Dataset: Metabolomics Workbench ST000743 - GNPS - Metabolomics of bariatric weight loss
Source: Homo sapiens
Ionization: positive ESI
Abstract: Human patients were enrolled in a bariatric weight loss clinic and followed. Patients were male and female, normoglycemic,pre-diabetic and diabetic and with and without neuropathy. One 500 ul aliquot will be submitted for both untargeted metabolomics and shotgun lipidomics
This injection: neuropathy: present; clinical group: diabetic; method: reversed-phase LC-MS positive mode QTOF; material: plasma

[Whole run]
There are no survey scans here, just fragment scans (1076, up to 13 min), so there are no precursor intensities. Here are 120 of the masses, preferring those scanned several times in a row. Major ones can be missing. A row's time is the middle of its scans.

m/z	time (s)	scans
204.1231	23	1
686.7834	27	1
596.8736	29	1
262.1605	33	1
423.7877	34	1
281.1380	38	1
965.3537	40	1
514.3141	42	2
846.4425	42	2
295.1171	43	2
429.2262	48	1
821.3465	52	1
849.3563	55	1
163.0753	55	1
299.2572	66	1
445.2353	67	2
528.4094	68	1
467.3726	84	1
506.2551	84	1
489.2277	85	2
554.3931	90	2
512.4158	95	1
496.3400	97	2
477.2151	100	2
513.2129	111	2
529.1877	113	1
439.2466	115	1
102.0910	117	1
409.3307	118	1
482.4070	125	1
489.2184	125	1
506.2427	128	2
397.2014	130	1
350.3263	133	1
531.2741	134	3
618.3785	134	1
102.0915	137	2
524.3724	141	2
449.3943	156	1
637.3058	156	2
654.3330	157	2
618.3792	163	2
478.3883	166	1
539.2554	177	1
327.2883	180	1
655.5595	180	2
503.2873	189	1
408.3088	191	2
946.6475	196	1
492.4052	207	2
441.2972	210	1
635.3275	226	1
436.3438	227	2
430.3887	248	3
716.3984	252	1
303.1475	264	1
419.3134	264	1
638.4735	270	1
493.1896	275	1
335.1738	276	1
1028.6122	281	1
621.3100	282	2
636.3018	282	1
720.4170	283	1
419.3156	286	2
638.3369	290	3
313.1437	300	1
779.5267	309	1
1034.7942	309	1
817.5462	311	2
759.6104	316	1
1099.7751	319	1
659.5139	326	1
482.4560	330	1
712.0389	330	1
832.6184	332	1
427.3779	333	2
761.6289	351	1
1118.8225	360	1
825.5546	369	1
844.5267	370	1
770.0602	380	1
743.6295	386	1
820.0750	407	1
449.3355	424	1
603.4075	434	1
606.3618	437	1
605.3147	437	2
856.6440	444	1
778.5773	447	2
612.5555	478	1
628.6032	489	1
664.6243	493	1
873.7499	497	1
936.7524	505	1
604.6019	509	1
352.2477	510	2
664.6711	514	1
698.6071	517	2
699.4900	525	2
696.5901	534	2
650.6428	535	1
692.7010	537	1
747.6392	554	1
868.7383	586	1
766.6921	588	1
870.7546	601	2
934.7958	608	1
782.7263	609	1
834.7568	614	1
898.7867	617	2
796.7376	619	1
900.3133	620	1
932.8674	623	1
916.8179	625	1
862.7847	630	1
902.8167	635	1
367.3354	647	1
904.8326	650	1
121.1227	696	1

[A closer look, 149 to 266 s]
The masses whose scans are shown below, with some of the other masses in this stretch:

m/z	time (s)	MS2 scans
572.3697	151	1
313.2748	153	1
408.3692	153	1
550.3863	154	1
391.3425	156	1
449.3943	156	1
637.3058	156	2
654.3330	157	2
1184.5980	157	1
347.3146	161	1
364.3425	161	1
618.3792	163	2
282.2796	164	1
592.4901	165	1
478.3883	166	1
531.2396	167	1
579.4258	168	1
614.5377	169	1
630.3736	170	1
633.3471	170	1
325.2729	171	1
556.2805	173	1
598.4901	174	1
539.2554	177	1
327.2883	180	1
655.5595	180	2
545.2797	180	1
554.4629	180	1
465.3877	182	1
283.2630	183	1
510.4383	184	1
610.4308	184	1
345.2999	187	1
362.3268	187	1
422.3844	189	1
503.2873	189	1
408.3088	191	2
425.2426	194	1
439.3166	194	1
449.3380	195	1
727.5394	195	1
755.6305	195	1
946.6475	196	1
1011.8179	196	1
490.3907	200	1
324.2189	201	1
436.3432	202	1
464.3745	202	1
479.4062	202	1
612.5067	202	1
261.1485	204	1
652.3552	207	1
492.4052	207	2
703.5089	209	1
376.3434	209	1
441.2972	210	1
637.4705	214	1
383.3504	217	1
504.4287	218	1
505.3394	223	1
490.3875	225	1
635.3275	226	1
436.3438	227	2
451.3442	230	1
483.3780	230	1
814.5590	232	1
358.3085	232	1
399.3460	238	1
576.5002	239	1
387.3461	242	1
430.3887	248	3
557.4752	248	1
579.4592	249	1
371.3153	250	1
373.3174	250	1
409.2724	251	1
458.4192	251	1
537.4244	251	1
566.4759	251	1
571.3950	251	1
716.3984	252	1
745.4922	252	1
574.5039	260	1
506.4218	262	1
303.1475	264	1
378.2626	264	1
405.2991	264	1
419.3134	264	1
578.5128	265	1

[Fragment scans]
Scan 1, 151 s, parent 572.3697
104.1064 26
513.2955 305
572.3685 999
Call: C28H56NNaO7P+; most likely C28H56NO7P as [M+Na]+. No structure assigned. Class: Glycerophospholipids.
Peaks:
  104.1064 = C5H14NO+
  513.2955 = C25H47NaO7P+ (C3H9N lost)
  572.3685 = C28H56NNaO7P+ (precursor)

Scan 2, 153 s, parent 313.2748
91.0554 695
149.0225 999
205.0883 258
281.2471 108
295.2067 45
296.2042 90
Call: Best ion formula, uncertain: C19H37O3+. Possibly formed in the source.

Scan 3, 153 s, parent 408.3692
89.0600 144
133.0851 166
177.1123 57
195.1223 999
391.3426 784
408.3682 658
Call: [M+NH4]+ of C22H46O5; a weak lead is 2-[2-[2-(2-tetradecoxyethoxy)ethoxy]ethoxy]ethanol, CCCCCCCCCCCCCCOCCOCCOCCOCCO or something close to it. Class: Organooxygen compounds.
Peaks:
  195.1223 = C8H19O5+
  391.3426 = C22H47O5+ (NH3 lost)
  408.3682 = C22H50NO5+ (precursor)

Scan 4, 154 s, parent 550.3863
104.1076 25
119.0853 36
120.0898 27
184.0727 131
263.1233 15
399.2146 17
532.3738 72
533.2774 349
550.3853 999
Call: Elutes with scan 1, and the two masses fit one molecule, C28H56NO7P, as [M+Na]+ there and [M+H]+ here. Lipid: LPC 20:1 (C28H56NO7P, [M+H]+).
Peaks:
  104.1076 = C5H14NO+
  119.0853 = C9H11+
  184.0727 = C5H15NO4P+
  532.3738 = C28H55NO6P+ (H2O lost)
  550.3853 = C28H57NO7P+ (precursor)

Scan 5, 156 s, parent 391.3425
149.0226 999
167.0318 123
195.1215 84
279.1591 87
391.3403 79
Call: Elutes with scan 3, and together they fit one molecule, C22H46O5, as [M+NH4]+ there and [M+H]+ here. So this ion is probably C22H47O5+.

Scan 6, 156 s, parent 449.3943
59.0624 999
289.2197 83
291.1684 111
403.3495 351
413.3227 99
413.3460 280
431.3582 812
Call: The ion is C24H53N2O5+. Another ion of the same compound would help confirm this.

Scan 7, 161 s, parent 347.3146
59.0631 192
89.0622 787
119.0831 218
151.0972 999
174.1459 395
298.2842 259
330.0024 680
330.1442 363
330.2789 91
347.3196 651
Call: [M+H]+ of C20H42O4; a weak lead is 2-[2-(2-tetradecoxyethoxy)ethoxy]ethanol, CCCCCCCCCCCCCCOCCOCCOCCO or something close to it.

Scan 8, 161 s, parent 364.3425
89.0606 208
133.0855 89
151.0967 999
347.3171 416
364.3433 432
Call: Comes out with scan 7, and together they fit one molecule, C20H42O4, as [M+H]+ there and [M+NH4]+ here. [M+NH4]+ of C20H42O4; probably 2-[2-(2-tetradecoxyethoxy)ethoxy]ethanol, CCCCCCCCCCCCCCOCCOCCOCCO or a near isomer. Class: Organooxygen compounds.
Peaks:
  151.0967 = C6H15O4+
  347.3171 = C20H43O4+ (NH3 lost)
  364.3433 = C20H46NO4+ (precursor)

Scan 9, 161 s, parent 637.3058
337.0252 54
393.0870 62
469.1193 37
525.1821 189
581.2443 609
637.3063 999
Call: Best ion formula, uncertain: C33H51O8P2+. Another ion of the same compound would help confirm this.
Peaks:
  393.0870 = C15H23O8P2+
  469.1193 = C21H27O8P2+
  525.1821 = C25H35O8P2+
  581.2443 = C29H43O8P2+ (C4H8 lost)
  637.3063 = C33H51O8P2+ (precursor)

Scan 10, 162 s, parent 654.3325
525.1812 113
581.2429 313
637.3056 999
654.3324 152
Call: [M+NH4]+ of C33H50O8P2; best candidate, uncertain: CC(C)(C)c1ccc(OP2(=O)OCC3(CO2)COP(=O)(Oc2ccc(C(C)(C)C)cc2C(C)(C)C)OC3)c(C(C)(C)C)c1.
Peaks:
  525.1812 = C25H35O8P2+
  581.2429 = C29H43O8P2+ (C4H11N lost)
  637.3056 = C33H51O8P2+ (NH3 lost)
  654.3324 = C33H54NO8P2+ (precursor)
Candidates for C33H50O8P2 [M+NH4]+, with the chance of each:
  CC(C)(C)c1ccc(OP2(=O)OCC3(CO2)COP(=O)(Oc2ccc(C(C)(C)C)cc2C(C)(C)C)OC3)c(C(C)(C)C)c1 63%
  not listed 37%

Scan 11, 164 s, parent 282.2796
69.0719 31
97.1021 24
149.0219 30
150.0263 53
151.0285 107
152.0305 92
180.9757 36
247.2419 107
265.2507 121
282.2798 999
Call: Best ion formula, uncertain: C18H36NO+.

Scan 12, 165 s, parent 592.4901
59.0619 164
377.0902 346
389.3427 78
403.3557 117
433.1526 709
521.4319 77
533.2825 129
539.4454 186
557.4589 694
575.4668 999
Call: C36H66NO5+; most likely C36H62O5 as [M+NH4]+. No structure assigned.
Peaks:
  389.3427 = C26H45O2+
  403.3557 = C27H47O2+
  521.4319 = C36H57O2+
  539.4454 = C36H59O3+ (2 H2O + NH3 lost)
  557.4589 = C36H61O4+ (H2O + NH3 lost)
  575.4668 = C36H63O5+ (NH3 lost)

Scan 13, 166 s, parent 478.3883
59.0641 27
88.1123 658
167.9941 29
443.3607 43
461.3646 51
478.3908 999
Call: The ion is C29H52NO4+. This scan alone may not settle the call.
Peaks:
  88.1123 = C5H14N+
  461.3646 = C29H49O4+ (NH3 lost)
  478.3908 = C29H52NO4+ (precursor)

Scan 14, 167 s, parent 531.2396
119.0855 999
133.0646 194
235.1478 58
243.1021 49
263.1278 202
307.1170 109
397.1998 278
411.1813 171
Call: Low-mass fragments fit 119.0855 C9H11+. Tentative formulas, best first: C32H35O7+, score 0.11. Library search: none.

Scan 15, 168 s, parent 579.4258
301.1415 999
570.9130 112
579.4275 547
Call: Tentative formulas, best first: C34H59O7+, score 0.58. Top candidate: [M+H]+ of C34H58O7. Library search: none.

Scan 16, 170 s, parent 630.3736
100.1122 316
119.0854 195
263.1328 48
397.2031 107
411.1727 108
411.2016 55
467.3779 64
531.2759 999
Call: Low-mass fragments fit 119.0854 C9H11+, 100.1122 C6H14N+. No formula scored well. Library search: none.

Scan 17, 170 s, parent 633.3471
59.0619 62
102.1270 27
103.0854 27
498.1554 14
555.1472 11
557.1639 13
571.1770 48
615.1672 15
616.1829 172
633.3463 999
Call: Low-mass fragments fit 103.0854 C4H11N2O+, 102.1270 C6H16N+. No formula scored well. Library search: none.

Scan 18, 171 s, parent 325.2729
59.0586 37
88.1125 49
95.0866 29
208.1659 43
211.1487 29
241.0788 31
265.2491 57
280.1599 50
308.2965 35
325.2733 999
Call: The ion is C18H38NaO3+. Another ion of the same compound would help confirm this.

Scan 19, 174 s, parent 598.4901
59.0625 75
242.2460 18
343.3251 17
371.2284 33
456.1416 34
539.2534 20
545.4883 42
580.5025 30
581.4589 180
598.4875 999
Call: [M+NH4]+ of C31H64O9; a weak lead is CCCCCCCCCCCCCCCOCCOCCOCCOCCOCCOCCOCCOCCO or something close to it.
Peaks:
  242.2460 = C15H32NO+
  371.2284 = C16H35O9+
  581.4589 = C31H65O9+ (NH3 lost)
  598.4875 = C31H68NO9+ (precursor)

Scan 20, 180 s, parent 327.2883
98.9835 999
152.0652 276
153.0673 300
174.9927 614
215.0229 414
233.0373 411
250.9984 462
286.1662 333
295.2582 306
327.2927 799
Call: No formula scored well. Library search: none.

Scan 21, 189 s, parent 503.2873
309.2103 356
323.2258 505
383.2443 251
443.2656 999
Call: Neutral losses: C2H4O2 to 443.2656, C6H12O6 to 323.2258. No formula scored well. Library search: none.

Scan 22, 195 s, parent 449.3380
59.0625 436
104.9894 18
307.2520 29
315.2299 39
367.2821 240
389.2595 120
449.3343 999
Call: The ion is C26H45N2O4+. Another ion of the same compound would help confirm this.

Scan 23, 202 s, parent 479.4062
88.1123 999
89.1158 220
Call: Low-mass fragments fit 88.1123 C5H14N+. No formula scored well. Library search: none.

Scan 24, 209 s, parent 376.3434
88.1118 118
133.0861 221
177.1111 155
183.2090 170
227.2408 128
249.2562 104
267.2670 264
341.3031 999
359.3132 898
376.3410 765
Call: Tentatively the lipid MG 18:0 (C21H42O4, [M+NH4]+).
Peaks:
  249.2562 = C18H33+
  267.2670 = C18H35O+
  341.3031 = C21H41O3+ (H2O + NH3 lost)
  359.3132 = C21H43O4+ (NH3 lost)
  376.3410 = C21H46NO4+ (precursor)

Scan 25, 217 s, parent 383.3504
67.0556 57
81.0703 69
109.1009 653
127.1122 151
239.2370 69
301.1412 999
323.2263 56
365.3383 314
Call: Best ion formula, uncertain: C24H47O3+.

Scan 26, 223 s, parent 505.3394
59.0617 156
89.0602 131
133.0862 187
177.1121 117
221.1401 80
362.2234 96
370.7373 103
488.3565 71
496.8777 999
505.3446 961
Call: Low-mass fragments fit 133.0862 C6H13O3+, 89.0602 C4H9O2+. Often a marker: 133.0862 (polyethylene glycol unit); isomers are possible. No formula scored well. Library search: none.

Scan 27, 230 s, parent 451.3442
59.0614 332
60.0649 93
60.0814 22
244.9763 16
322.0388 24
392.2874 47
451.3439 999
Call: Low-mass fragments fit 60.0814 C3H10N+, 59.0614 C2H7N2+. No formula scored well. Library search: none.

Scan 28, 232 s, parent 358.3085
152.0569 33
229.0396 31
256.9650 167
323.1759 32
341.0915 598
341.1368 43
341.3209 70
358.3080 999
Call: Best ion formula, uncertain: C22H41NNaO+. Another ion of the same compound would help confirm this.

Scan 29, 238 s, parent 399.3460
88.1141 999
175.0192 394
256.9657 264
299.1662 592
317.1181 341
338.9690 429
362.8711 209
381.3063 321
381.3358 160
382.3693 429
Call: Neutral losses: H2O to 381.3358. No formula scored well. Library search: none.

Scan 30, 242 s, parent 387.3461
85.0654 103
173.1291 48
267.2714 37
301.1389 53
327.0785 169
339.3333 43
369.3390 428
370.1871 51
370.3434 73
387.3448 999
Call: C23H47O4+; most likely C23H46O4 as [M+H]+. No structure assigned.

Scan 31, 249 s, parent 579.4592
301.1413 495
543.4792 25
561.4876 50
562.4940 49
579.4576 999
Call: Best ion formula, uncertain: C33H64NaO6+. Another ion of the same compound would help confirm this.

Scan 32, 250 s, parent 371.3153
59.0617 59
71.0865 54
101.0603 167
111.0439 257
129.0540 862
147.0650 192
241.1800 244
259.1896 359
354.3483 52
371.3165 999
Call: [M+H]+, C22H42O4, CCCCC(CC)COC(=O)CCCCC(=O)OCC(CC)CCCC, Di(2-ethylhexyl) adipate [level 2] A positional isomer or stereoisomer could give the same spectrum. (Lipids and lipid-like molecules > Fatty Acyls).
Peaks:
  71.0865 = C5H11+
  101.0603 = C5H9O2+
  111.0439 = C6H7O2+
  129.0540 = C6H9O3+
  147.0650 = C6H11O4+
  241.1800 = C14H25O3+
  259.1896 = C14H27O4+
  371.3165 = C22H43O4+ (precursor)

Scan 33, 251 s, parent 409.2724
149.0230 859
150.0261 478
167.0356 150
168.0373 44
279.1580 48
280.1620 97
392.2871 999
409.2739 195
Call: Comes out with scan 32, and together they fit one molecule, C22H42O4, as [M+H]+ there and [M+K]+ here. The ion is then C22H42KO4+.

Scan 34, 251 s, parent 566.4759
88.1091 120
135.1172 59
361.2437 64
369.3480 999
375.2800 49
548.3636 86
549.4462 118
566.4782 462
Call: Neutral losses: NH3 to 549.4462. Low-mass fragments fit 135.1172 C10H15+. No formula scored well. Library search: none.

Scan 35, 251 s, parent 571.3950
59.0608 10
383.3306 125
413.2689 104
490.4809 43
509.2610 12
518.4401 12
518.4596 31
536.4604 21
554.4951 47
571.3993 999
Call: Best ion formula, uncertain: C33H56NaO6+. Another ion of the same compound would help confirm this.

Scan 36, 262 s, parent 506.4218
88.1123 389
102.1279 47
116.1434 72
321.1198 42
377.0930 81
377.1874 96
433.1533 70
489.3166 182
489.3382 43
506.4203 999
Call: Low-mass fragments fit 116.1434 C7H18N+, 102.1279 C6H16N+, 88.1123 C5H14N+. No formula scored well. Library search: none.

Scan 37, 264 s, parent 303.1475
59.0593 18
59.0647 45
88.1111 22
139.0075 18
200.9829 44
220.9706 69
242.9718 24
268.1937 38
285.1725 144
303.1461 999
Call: Low-mass fragments fit 88.1111 C5H14N+, 59.0593 C2H7N2+. No formula scored well. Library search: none.

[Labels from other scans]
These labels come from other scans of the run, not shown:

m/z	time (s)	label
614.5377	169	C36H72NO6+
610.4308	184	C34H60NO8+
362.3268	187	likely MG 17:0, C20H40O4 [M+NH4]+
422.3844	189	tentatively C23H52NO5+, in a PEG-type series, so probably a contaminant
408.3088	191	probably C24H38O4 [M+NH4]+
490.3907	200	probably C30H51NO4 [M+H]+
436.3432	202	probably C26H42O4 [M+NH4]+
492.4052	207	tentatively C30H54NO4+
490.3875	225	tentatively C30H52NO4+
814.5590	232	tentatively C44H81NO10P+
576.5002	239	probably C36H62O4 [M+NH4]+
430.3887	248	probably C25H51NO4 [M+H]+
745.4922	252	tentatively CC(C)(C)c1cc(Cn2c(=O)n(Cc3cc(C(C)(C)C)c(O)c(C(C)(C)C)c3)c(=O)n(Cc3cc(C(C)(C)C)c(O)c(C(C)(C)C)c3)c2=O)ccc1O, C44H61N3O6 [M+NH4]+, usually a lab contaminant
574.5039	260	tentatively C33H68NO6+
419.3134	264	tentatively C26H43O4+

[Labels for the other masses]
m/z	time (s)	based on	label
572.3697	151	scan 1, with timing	probably [M+Na]+ of the molecule that gives 550.3863 (LPC 20:1)
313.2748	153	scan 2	tentatively C19H37O3+
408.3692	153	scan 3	tentatively 2-[2-[2-(2-tetradecoxyethoxy)ethoxy]ethoxy]ethanol or an isomer, C22H46O5 [M+NH4]+, usually a lab contaminant
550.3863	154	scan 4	LPC 20:1, C28H56NO7P [M+H]+
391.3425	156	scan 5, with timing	probably [M+H]+ of the molecule that gives 408.3692 (C22H46O5), usually a lab contaminant
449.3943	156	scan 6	probably C24H53N2O5+
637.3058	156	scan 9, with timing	probably [M+H]+ of the molecule that gives 654.3330 (C33H50O8P2), usually a lab contaminant
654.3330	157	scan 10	tentatively CC(C)(C)c1ccc(OP2(=O)OCC3(CO2)COP(=O)(Oc2ccc(C(C)(C)C)cc2C(C)(C)C)OC3)c(C(C)(C)C)c1, C33H50O8P2 [M+NH4]+, usually a lab contaminant
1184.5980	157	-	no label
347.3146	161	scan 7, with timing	probably [M+H]+ of the molecule that gives 364.3425 (likely 2-[2-(2-tetradecoxyethoxy)ethoxy]ethanol or an isomer), usually a lab contaminant
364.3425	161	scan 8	likely 2-[2-(2-tetradecoxyethoxy)ethoxy]ethanol or an isomer, C20H42O4 [M+NH4]+, usually a lab contaminant
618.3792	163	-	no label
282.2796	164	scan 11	tentatively C18H36NO+
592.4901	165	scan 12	probably C36H62O5 [M+NH4]+
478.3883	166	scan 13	probably C29H52NO4+
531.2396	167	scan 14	no label
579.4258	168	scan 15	no label
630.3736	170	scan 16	no label
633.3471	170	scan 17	no label
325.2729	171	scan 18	probably C18H38NaO3+
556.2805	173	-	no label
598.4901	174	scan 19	tentatively CCCCCCCCCCCCCCCOCCOCCOCCOCCOCCOCCOCCOCCO or an isomer, C31H64O9 [M+NH4]+, usually a lab contaminant
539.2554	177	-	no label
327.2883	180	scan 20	no label
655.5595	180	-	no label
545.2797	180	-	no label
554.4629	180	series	probably a PEG-type polymer or detergent, one of a series with steps of C2H4O
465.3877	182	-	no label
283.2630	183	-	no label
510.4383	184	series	probably a PEG-type polymer or detergent, one of a series with steps of C2H4O
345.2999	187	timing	probably [M+H]+ of the molecule that gives 362.3268 (likely MG 17:0)
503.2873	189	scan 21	no label
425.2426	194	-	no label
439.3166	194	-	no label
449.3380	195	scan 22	probably C26H45N2O4+
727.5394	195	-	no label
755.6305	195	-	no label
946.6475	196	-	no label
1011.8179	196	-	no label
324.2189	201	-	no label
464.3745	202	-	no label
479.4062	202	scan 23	no label
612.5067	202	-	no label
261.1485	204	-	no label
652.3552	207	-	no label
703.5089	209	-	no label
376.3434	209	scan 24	tentatively MG 18:0, C21H42O4 [M+NH4]+
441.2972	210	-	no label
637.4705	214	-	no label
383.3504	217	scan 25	tentatively C24H47O3+
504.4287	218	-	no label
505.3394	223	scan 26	no label
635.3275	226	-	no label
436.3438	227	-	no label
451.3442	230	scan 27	no label
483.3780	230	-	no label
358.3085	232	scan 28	tentatively C22H41NNaO+
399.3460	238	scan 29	no label
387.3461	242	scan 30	probably C23H46O4 [M+H]+
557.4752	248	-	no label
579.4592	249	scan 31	tentatively C33H64NaO6+
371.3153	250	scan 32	putatively Di(2-ethylhexyl) adipate, C22H42O4 [M+H]+, usually a lab contaminant
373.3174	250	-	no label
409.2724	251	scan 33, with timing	probably [M+K]+ of the molecule that gives 371.3153 (putatively Di(2-ethylhexyl) adipate), usually a lab contaminant
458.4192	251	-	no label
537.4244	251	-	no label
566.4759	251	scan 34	no label
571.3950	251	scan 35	tentatively C33H56NaO6+
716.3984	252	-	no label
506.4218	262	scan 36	no label
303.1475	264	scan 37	no label
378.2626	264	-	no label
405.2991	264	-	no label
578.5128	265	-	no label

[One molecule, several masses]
- At 153 s, 2 masses probably come from one molecule, tentatively 2-[2-[2-(2-tetradecoxyethoxy)ethoxy]ethoxy]ethanol or an isomer (C22H46O5), usually a lab contaminant: 408.3692 [M+NH4]+ and 391.3425 [M+H]+.
- At 154 s, 2 masses probably come from one molecule, LPC 20:1 (C28H56NO7P): 550.3863 [M+H]+ and 572.3697 [M+Na]+.
- At 157 s, 2 masses probably come from one molecule, tentatively CC(C)(C)c1ccc(OP2(=O)OCC3(CO2)COP(=O)(Oc2ccc(C(C)(C)C)cc2C(C)(C)C)OC3)c(C(C)(C)C)c1 (C33H50O8P2), usually a lab contaminant: 654.3330 [M+NH4]+ and 637.3058 [M+H]+.
- At 161 s, 2 masses probably come from one molecule, likely 2-[2-(2-tetradecoxyethoxy)ethoxy]ethanol or an isomer (C20H42O4), usually a lab contaminant: 364.3425 [M+NH4]+ and 347.3146 [M+H]+.
- At 187 s, 2 masses probably come from one molecule, likely MG 17:0 (C20H40O4): 362.3268 [M+NH4]+ and 345.2999 [M+H]+.
- At 250 s, 2 masses probably come from one molecule, putatively Di(2-ethylhexyl) adipate (C22H42O4), usually a lab contaminant: 371.3153 [M+H]+ and 409.2724 [M+K]+.